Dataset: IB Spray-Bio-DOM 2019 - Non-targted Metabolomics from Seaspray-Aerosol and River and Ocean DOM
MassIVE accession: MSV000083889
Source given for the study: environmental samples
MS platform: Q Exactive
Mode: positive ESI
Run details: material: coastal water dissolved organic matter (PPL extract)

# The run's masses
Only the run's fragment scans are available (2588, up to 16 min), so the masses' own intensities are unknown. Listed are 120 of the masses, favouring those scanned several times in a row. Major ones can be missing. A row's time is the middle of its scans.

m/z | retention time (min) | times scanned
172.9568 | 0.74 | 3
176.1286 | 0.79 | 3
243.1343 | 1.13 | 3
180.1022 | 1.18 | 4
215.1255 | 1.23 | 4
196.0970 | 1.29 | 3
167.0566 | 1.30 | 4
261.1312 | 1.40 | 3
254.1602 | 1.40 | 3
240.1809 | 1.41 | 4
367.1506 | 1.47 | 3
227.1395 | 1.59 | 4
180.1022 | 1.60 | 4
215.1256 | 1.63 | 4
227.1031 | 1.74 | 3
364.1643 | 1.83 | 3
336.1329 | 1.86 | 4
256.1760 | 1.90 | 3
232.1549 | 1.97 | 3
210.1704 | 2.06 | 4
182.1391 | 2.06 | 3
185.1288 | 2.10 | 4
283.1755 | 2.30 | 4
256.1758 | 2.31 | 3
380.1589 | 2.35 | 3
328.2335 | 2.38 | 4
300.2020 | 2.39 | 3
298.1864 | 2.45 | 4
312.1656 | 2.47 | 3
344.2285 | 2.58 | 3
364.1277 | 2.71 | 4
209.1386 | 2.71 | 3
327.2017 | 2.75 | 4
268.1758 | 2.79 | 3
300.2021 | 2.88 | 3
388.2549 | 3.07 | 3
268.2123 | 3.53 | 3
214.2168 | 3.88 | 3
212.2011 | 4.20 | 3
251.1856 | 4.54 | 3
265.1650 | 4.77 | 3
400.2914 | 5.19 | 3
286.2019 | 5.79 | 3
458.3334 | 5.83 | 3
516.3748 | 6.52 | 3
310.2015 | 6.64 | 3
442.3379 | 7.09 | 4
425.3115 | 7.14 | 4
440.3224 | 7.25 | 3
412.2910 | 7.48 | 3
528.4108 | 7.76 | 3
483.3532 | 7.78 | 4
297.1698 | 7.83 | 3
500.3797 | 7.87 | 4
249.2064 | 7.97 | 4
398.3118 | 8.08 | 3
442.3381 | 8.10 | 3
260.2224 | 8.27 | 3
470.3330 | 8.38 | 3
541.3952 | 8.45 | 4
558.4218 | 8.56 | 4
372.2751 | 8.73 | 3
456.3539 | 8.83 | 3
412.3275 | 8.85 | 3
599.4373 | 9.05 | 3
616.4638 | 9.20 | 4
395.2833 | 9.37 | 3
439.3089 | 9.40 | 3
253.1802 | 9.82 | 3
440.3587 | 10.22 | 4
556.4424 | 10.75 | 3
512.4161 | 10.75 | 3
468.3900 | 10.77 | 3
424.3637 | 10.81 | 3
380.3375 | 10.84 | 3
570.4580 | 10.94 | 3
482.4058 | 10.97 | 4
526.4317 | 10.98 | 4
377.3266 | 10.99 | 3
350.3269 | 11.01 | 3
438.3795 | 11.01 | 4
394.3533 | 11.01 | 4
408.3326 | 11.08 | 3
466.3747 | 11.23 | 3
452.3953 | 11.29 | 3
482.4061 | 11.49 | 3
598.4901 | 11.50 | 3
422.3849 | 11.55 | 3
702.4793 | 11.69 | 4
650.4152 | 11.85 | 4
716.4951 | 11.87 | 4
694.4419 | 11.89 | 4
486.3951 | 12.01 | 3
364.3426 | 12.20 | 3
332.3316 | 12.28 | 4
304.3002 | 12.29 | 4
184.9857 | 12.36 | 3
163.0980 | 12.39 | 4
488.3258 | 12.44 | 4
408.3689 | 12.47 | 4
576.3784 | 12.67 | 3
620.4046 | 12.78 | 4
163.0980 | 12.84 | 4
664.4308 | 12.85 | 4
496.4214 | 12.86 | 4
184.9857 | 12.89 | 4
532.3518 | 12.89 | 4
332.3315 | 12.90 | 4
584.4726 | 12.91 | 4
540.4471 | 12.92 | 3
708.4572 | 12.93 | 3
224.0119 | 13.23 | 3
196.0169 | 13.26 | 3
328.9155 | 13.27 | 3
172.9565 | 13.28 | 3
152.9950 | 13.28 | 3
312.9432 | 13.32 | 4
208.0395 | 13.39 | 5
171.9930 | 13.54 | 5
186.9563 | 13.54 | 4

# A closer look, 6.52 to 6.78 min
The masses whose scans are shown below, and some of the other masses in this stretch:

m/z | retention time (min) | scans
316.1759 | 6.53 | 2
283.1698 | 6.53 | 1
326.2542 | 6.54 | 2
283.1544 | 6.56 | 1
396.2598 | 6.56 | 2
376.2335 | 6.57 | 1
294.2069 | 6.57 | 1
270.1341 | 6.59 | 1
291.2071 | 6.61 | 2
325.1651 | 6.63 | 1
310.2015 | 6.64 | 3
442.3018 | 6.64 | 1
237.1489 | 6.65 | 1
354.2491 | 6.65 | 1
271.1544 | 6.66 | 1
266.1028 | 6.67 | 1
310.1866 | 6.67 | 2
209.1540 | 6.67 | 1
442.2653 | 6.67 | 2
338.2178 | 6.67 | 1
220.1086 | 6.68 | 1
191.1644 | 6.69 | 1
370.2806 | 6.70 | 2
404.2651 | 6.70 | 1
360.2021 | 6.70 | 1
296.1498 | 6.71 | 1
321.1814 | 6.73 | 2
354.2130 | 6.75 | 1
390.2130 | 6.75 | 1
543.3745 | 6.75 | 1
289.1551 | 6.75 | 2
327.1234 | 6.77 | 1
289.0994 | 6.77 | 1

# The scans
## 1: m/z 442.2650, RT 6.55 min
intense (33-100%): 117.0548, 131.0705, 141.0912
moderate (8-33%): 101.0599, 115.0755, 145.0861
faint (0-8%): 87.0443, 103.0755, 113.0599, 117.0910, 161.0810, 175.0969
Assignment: C19H40NO10+; most likely C19H36O10 as [M+NH4]+. No structure assigned. Estimated probability 0.87.
Peak formulas, by exact mass: 175.0969 C8H15O4+ | 161.0810 C7H13O4+ | 145.0861 C7H13O3+ | 141.0912 C8H13O2+ | 131.0705 C6H11O3+ | 117.0910 C6H13O2+ | 117.0548 C5H9O3+ | 115.0755 C6H11O2+ | 113.0599 C6H9O2+ | 103.0755 C5H11O2+ | 101.0599 C5H9O2+ | 87.0443 C4H7O2+

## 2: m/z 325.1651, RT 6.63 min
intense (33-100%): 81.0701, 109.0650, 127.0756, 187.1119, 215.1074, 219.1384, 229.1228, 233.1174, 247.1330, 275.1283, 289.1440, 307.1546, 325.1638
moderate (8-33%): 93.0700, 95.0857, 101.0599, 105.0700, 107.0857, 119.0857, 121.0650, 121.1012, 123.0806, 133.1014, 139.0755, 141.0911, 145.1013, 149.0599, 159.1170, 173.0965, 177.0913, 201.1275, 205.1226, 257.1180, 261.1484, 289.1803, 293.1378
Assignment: C17H25O6+; most likely C17H24O6 as [M+H]+. No structure assigned. Estimated probability 0.85.
Peak formulas, by exact mass: 325.1638 C17H25O6+ precursor | 307.1546 C17H23O5+ (H2O lost) | 289.1440 C17H21O4+ (2 H2O lost) | 275.1283 C16H19O4+ | 261.1484 C16H21O3+ (CH2O2 + H2O lost) | 257.1180 C16H17O3+ | 247.1330 C15H19O3+ (C2H6O3 lost) | 233.1174 C14H17O3+ (C3H8O3 lost) | 229.1228 C15H17O2+ | 219.1384 C14H19O2+ (C3H6O4 lost) | 215.1074 C14H15O2+ | 205.1226 C13H17O2+ (C4H8O4 lost) | 201.1275 C14H17O+ (C3H8O5 lost) | 187.1119 C13H15O+ (C4H10O5 lost) | 177.0913 C11H13O2+ (C6H12O4 lost) | 173.0965 C12H13O+ (C5H12O5 lost) | 159.1170 C12H15+ (C5H10O6 lost) | 149.0599 C9H9O2+ (C8H16O4 lost) | 145.1013 C11H13+ (C6H12O6 lost) | 141.0911 C8H13O2+ (C9H12O4 lost) | 139.0755 C8H11O2+ (C9H14O4 lost) | 133.1014 C10H13+ (C7H12O6 lost) | 127.0756 C7H11O2+ (C10H14O4 lost) | 123.0806 C8H11O+ | 121.1012 C9H13+ | 121.0650 C8H9O+ | 119.0857 C9H11+ | 109.0650 C7H9O+ | 107.0857 C8H11+ | 105.0700 C8H9+ | 101.0599 C5H9O2+ | 95.0857 C7H11+ | 93.0700 C7H9+ | 81.0701 C6H9+

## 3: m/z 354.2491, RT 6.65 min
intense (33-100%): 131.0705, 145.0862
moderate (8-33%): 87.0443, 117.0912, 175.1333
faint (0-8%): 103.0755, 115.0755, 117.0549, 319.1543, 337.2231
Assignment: C16H36NO7+; most likely C16H32O7 as [M+NH4]+. No structure assigned. Estimated probability 0.86.
Peak formulas, by exact mass: 337.2231 C16H33O7+ (NH3 lost) | 175.1333 C9H19O3+ (C7H17NO4 lost) | 145.0862 C7H13O3+ | 131.0705 C6H11O3+ | 117.0912 C6H13O2+ | 117.0549 C5H9O3+ | 115.0755 C6H11O2+ | 103.0755 C5H11O2+ | 87.0443 C4H7O2+

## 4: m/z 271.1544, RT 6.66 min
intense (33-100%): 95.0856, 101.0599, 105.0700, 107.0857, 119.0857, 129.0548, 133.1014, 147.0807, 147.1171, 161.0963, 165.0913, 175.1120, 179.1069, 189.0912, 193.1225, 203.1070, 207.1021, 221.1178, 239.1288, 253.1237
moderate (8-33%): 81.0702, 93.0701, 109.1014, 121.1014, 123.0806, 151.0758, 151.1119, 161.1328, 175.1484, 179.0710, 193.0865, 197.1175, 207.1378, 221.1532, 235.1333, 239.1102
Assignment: C14H23O5+; most likely C14H22O5 as [M+H]+. No structure assigned. Estimated probability 0.84.
Peak formulas, by exact mass: 239.1288 C13H19O4+ (CH4O lost) | 235.1333 C14H19O3+ (2 H2O lost) | 221.1178 C13H17O3+ | 207.1378 C13H19O2+ (CH2O2 + H2O lost) | 207.1021 C12H15O3+ | 203.1070 C13H15O2+ | 197.1175 C11H17O3+ (C3H6O2 lost) | 193.1225 C12H17O2+ (C2H6O3 lost) | 193.0865 C11H13O3+ | 189.0912 C12H13O2+ | 179.1069 C11H15O2+ (C3H8O3 lost) | 175.1484 C13H19+ (CH4O5 lost) | 175.1120 C12H15O+ | 165.0913 C10H13O2+ (C4H10O3 lost) | 161.1328 C12H17+ (C2H6O5 lost) | 161.0963 C11H13O+ | 151.1119 C10H15O+ (C4H8O4 lost) | 151.0758 C9H11O2+ (C5H12O3 lost) | 147.1171 C11H15+ (C3H8O5 lost) | 147.0807 C10H11O+ | 133.1014 C10H13+ (C4H10O5 lost) | 129.0548 C6H9O3+ (C8H14O2 lost) | 123.0806 C8H11O+ (C6H12O4 lost) | 121.1014 C9H13+ (C5H10O5 lost) | 119.0857 C9H11+ (C5H12O5 lost) | 109.1014 C8H13+ (C6H10O5 lost) | 107.0857 C8H11+ (C6H12O5 lost) | 105.0700 C8H9+ (C6H14O5 lost) | 101.0599 C5H9O2+ (C9H14O3 lost) | 95.0856 C7H11+ (C7H12O5 lost) | 93.0701 C7H9+ (C7H14O5 lost) | 81.0702 C6H9+ (C8H14O5 lost)

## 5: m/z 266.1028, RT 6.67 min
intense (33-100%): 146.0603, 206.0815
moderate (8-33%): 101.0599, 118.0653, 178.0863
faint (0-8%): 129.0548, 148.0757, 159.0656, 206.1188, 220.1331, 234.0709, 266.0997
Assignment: Ion formula C13H16NO5+; adduct and structure open. Estimated probability 0.99.
Peak formulas, by exact mass: 266.0997 C13H16NO5+ precursor | 206.0815 C11H12NO3+ (C2H4O2 lost) | 178.0863 C10H12NO2+ (C3H4O3 lost) | 159.0656 C7H11O4+ (C6H5NO lost) | 148.0757 C9H10NO+ (C4H6O4 lost) | 146.0603 C9H8NO+ (C4H8O4 lost) | 129.0548 C6H9O3+ (C7H7NO2 lost) | 118.0653 C8H8N+ (C5H8O5 lost) | 101.0599 C5H9O2+ (C8H7NO3 lost)

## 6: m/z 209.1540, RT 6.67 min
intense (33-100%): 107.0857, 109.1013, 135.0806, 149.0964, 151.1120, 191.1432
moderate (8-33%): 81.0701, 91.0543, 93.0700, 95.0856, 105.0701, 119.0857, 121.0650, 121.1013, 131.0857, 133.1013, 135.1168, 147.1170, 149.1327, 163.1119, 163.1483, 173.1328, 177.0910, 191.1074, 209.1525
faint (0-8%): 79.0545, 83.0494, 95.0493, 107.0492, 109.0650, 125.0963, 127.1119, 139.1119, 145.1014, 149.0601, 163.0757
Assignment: Ion formula C13H21O2+; adduct and structure open. Estimated probability 1.00.
Peak formulas, by exact mass: 209.1525 C13H21O2+ precursor | 191.1432 C13H19O+ (H2O lost) | 173.1328 C13H17+ (2 H2O lost) | 163.1483 C12H19+ (CH2O2 lost) | 163.1119 C11H15O+ (C2H6O lost) | 151.1120 C10H15O+ (C3H6O lost) | 149.1327 C11H17+ (C2H4O2 lost) | 149.0964 C10H13O+ (C3H8O lost) | 147.1170 C11H15+ (C2H6O2 lost) | 145.1014 C11H13+ | 139.1119 C9H15O+ (C4H6O lost) | 135.1168 C10H15+ (C3H6O2 lost) | 135.0806 C9H11O+ (C4H10O lost) | 133.1013 C10H13+ (C3H8O2 lost) | 131.0857 C10H11+ | 127.1119 C8H15O+ (C5H6O lost) | 125.0963 C8H13O+ (C5H8O lost) | 121.1013 C9H13+ (C4H8O2 lost) | 121.0650 C8H9O+ (C5H12O lost) | 119.0857 C9H11+ (C4H10O2 lost) | 109.1013 C8H13+ (C5H8O2 lost) | 109.0650 C7H9O+ (C6H12O lost) | 107.0857 C8H11+ (C5H10O2 lost) | 107.0492 C7H7O+ (C6H14O lost) | 105.0701 C8H9+ (C5H12O2 lost) | 95.0856 C7H11+ (C6H10O2 lost) | 95.0493 C6H7O+ (C7H14O lost) | 93.0700 C7H9+ (C6H12O2 lost) | 91.0543 C7H7+ (C6H14O2 lost) | 83.0494 C5H7O+ (C8H14O lost) | 81.0701 C6H9+ (C7H12O2 lost) | 79.0545 C6H7+ (C7H14O2 lost)

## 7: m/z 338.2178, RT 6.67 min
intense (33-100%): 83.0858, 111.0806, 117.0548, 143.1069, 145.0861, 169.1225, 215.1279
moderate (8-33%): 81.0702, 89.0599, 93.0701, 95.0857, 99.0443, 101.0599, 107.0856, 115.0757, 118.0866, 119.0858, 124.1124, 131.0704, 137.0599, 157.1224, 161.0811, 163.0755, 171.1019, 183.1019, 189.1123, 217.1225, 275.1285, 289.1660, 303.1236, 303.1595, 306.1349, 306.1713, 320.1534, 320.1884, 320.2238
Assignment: C15H32NO7+; most likely C15H28O7 as [M+NH4]+. No structure assigned. Estimated probability 0.71.
Peak formulas, by exact mass: 289.1660 C14H25O6+ | 189.1123 C9H17O4+ (C6H15NO3 lost) | 183.1019 C10H15O3+ | 171.1019 C9H15O3+ | 169.1225 C10H17O2+ | 163.0755 C10H11O2+ | 161.0811 C7H13O4+ (C8H19NO3 lost) | 157.1224 C9H17O2+ (C6H15NO5 lost) | 145.0861 C7H13O3+ (C8H19NO4 lost) | 143.1069 C8H15O2+ (C7H17NO5 lost) | 137.0599 C8H9O2+ | 131.0704 C6H11O3+ | 119.0858 C9H11+ | 117.0548 C5H9O3+ | 115.0757 C6H11O2+ | 111.0806 C7H11O+ | 107.0856 C8H11+ | 101.0599 C5H9O2+ | 99.0443 C5H7O2+ | 95.0857 C7H11+ | 93.0701 C7H9+ | 89.0599 C4H9O2+ | 83.0858 C6H11+ | 81.0702 C6H9+

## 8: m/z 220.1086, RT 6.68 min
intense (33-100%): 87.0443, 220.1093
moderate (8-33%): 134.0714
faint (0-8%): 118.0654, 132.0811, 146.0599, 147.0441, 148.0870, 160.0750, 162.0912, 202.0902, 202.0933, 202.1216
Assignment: C11H14N3O2+; most likely C11H13N3O2 as [M+H]+. No structure assigned. Estimated probability 0.96.
Peak formulas, by exact mass: 220.1093 C11H14N3O2+ precursor | 162.0912 C10H12NO+ (CH2N2O lost) | 148.0870 C8H10N3+ (C3H4O2 lost) | 147.0441 C9H7O2+ (C2H7N3 lost) | 146.0599 C9H8NO+ (C2H6N2O lost) | 134.0714 C7H8N3+ (C4H6O2 lost) | 132.0811 C9H10N+ (C2H4N2O2 lost) | 118.0654 C8H8N+ (C3H6N2O2 lost) | 87.0443 C4H7O2+ (C7H7N3 lost)

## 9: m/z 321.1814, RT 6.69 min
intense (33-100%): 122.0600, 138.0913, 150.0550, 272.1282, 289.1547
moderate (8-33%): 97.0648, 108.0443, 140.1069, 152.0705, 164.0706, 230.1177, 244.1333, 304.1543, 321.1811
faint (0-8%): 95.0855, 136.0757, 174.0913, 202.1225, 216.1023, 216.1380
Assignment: C17H25N2O4+; most likely C17H24N2O4 as [M+H]+. No structure assigned. Estimated probability 0.85.
Peak formulas, by exact mass: 321.1811 C17H25N2O4+ precursor | 304.1543 C17H22NO4+ (NH3 lost) | 289.1547 C16H21N2O3+ (CH4O lost) | 272.1282 C16H18NO3+ | 244.1333 C15H18NO2+ (C2H7NO2 lost) | 230.1177 C14H16NO2+ (C3H9NO2 lost) | 216.1380 C14H18NO+ (C3H7NO3 lost) | 216.1023 C13H14NO2+ (C4H11NO2 lost) | 202.1225 C13H16NO+ (C4H9NO3 lost) | 174.0913 C11H12NO+ (C6H13NO3 lost) | 164.0706 C9H10NO2+ (C8H15NO2 lost) | 152.0705 C8H10NO2+ (C9H15NO2 lost) | 150.0550 C8H8NO2+ (C9H17NO2 lost) | 140.1069 C8H14NO+ (C9H11NO3 lost) | 138.0913 C8H12NO+ (C9H13NO3 lost) | 136.0757 C8H10NO+ (C9H15NO3 lost) | 122.0600 C7H8NO+ (C10H17NO3 lost) | 108.0443 C6H6NO+ | 97.0648 C6H9O+ | 95.0855 C7H11+

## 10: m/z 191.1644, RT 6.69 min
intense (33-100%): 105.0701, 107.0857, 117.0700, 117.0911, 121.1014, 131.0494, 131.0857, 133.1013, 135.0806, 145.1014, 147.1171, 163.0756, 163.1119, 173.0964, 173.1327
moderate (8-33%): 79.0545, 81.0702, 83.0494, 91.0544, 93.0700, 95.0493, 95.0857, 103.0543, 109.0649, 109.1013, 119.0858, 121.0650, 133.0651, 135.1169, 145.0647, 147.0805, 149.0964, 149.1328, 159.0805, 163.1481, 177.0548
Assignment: C10H23O3+; most likely C10H22O3 as [M+H]+. No structure assigned. Some main peaks are unassigned, so the spectrum may be mixed.

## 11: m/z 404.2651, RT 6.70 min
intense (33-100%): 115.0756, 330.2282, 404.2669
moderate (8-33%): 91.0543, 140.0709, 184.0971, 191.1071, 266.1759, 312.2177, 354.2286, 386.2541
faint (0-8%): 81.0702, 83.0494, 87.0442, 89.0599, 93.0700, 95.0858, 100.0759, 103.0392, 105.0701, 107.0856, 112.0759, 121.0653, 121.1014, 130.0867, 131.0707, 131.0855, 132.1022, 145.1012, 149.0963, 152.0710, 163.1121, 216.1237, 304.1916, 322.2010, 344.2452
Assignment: C20H38NO7+; most likely C20H37NO7 as [M+H]+. No structure assigned. Estimated probability 0.85.
Peak formulas, by exact mass: 404.2669 C20H38NO7+ precursor | 386.2541 C20H36NO6+ (H2O lost) | 354.2286 C19H32NO5+ | 330.2282 C17H32NO5+ (C3H6O2 lost) | 322.2010 C18H28NO4+ | 312.2177 C17H30NO4+ (C3H8O3 lost) | 304.1916 C18H26NO3+ | 216.1237 C10H18NO4+ (C10H20O3 lost) | 191.1071 C12H15O2+ | 184.0971 C9H14NO3+ | 163.1121 C11H15O+ | 152.0710 C8H10NO2+ | 149.0963 C10H13O+ | 145.1012 C11H13+ | 140.0709 C7H10NO2+ | 132.1022 C6H14NO2+ | 131.0855 C10H11+ | 131.0707 C6H11O3+ | 130.0867 C6H12NO2+ | 121.1014 C9H13+ | 121.0653 C8H9O+ | 115.0756 C6H11O2+ | 112.0759 C6H10NO+ | 107.0856 C8H11+ | 105.0701 C8H9+ | 103.0392 C4H7O3+ | 100.0759 C5H10NO+ | 95.0858 C7H11+ | 93.0700 C7H9+ | 91.0543 C7H7+ | 89.0599 C4H9O2+ | 87.0442 C4H7O2+ | 83.0494 C5H7O+ | 81.0702 C6H9+

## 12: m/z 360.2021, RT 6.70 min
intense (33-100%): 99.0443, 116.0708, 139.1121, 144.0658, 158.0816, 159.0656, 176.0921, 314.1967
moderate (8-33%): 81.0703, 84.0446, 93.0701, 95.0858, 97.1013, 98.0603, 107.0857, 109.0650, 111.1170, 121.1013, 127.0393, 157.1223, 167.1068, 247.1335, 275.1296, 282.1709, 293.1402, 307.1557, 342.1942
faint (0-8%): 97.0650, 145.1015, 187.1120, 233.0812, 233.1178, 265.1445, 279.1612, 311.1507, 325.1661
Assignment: C17H30NO7+; most likely C17H29NO7 as [M+H]+. No structure assigned. Estimated probability 0.99. Likely class: Carboxylic acids and derivatives.
Peak formulas, by exact mass: 314.1967 C16H28NO5+ (CH2O2 lost) | 282.1709 C15H24NO4+ (C2H6O3 lost) | 265.1445 C15H21O4+ | 247.1335 C15H19O3+ | 233.1178 C14H17O3+ | 187.1120 C13H15O+ | 176.0921 C7H14NO4+ (C10H16O3 lost) | 167.1068 C10H15O2+ (C7H15NO5 lost) | 159.0656 C7H11O4+ | 158.0816 C7H12NO3+ | 157.1223 C9H17O2+ | 145.1015 C11H13+ | 144.0658 C6H10NO3+ | 139.1121 C9H15O+ | 127.0393 C6H7O3+ | 121.1013 C9H13+ | 116.0708 C5H10NO2+ | 111.1170 C8H15+ | 109.0650 C7H9O+ | 107.0857 C8H11+ | 99.0443 C5H7O2+ | 98.0603 C5H8NO+ | 97.1013 C7H13+ | 97.0650 C6H9O+ | 95.0858 C7H11+ | 93.0701 C7H9+ | 84.0446 C4H6NO+ | 81.0703 C6H9+

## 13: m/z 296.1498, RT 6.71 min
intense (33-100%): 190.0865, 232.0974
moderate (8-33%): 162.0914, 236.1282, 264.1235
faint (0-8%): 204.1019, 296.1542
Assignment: C15H22NO5+; most likely C15H21NO5 as [M+H]+. No structure assigned. Estimated probability 0.92.
Peak formulas, by exact mass: 264.1235 C14H18NO4+ (CH4O lost) | 236.1282 C13H18NO3+ (C2H4O2 lost) | 232.0974 C13H14NO3+ | 204.1019 C12H14NO2+ (C3H8O3 lost) | 190.0865 C11H12NO2+ (C4H10O3 lost) | 162.0914 C10H12NO+ (C5H10O4 lost)

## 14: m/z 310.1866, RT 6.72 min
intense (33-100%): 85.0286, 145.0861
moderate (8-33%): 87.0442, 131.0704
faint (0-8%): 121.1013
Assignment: C13H28NO7+; most likely C13H24O7 as [M+NH4]+. No structure assigned. Estimated probability 0.95.
Peak formulas, by exact mass: 145.0861 C7H13O3+ (C6H15NO4 lost) | 131.0704 C6H11O3+ (C7H17NO4 lost) | 121.1013 C9H13+ | 87.0442 C4H7O2+ | 85.0286 C4H5O2+
Ranked candidates for C13H24O7 [M+NH4]+: COC1CC(OC2C(O)CC(O)OC2C)OC(C)C1O, p=0.23 | COC1CC(O)OC(C)C1OC1CC(O)C(O)C(C)O1 (in silico), p=0.04 | COC1CC(O)C(OC2CC(O)C(O)C(C)O2)C(C)O1 (in silico), p=0.03 | none of these, p=0.70

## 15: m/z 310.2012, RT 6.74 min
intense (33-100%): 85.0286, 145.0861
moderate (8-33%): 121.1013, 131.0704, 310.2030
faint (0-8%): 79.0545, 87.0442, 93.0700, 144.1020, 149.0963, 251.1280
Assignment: acylcarnitine; CAR 10:3; C17H27NO4; [M+H]+.
Peak formulas, by exact mass: 310.2030 C17H28NO4+ precursor | 251.1280 C14H19O4+ (C3H9N lost) | 149.0963 C10H13O+ (C7H15NO3 lost) | 145.0861 C7H13O3+ (C10H15NO lost) | 144.1020 C7H14NO2+ (C10H14O2 lost) | 131.0704 C6H11O3+ (C11H17NO lost) | 121.1013 C9H13+ (C8H15NO4 lost) | 93.0700 C7H9+ | 87.0442 C4H7O2+ | 85.0286 C4H5O2+ | 79.0545 C6H7+

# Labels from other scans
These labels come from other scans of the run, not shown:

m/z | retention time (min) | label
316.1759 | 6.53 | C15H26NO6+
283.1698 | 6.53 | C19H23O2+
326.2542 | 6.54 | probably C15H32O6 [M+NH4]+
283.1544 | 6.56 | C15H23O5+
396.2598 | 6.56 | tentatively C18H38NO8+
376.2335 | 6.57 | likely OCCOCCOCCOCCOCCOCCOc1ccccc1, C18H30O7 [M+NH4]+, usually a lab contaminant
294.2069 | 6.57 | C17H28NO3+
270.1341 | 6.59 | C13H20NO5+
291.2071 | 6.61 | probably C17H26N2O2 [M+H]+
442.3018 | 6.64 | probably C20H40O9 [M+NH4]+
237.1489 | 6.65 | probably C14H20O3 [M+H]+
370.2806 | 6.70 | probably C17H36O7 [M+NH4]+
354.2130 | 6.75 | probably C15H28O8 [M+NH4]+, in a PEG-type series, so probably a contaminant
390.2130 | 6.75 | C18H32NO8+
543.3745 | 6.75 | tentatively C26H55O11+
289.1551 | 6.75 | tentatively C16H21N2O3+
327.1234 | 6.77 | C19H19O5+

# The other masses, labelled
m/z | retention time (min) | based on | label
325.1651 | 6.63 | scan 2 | probably C17H24O6 [M+H]+
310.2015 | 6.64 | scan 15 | CAR 10:3, C17H27NO4 [M+H]+
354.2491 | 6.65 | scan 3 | probably C16H32O7 [M+NH4]+
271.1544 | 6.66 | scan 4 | probably C14H22O5 [M+H]+
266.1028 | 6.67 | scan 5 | C13H16NO5+
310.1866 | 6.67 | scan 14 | probably C13H24O7 [M+NH4]+, in a PEG-type series, so probably a contaminant
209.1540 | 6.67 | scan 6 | C13H21O2+
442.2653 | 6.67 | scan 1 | probably C19H36O10 [M+NH4]+, in a PEG-type series, so probably a contaminant
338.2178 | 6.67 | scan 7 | probably C15H28O7 [M+NH4]+
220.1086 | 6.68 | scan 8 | probably C11H13N3O2 [M+H]+
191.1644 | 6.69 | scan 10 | probably C10H22O3 [M+H]+ (the spectrum may be mixed)
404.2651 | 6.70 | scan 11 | probably C20H37NO7 [M+H]+
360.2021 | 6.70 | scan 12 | probably C17H29NO7 [M+H]+
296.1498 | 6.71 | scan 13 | probably C15H21NO5 [M+H]+
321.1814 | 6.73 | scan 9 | probably C17H24N2O4 [M+H]+
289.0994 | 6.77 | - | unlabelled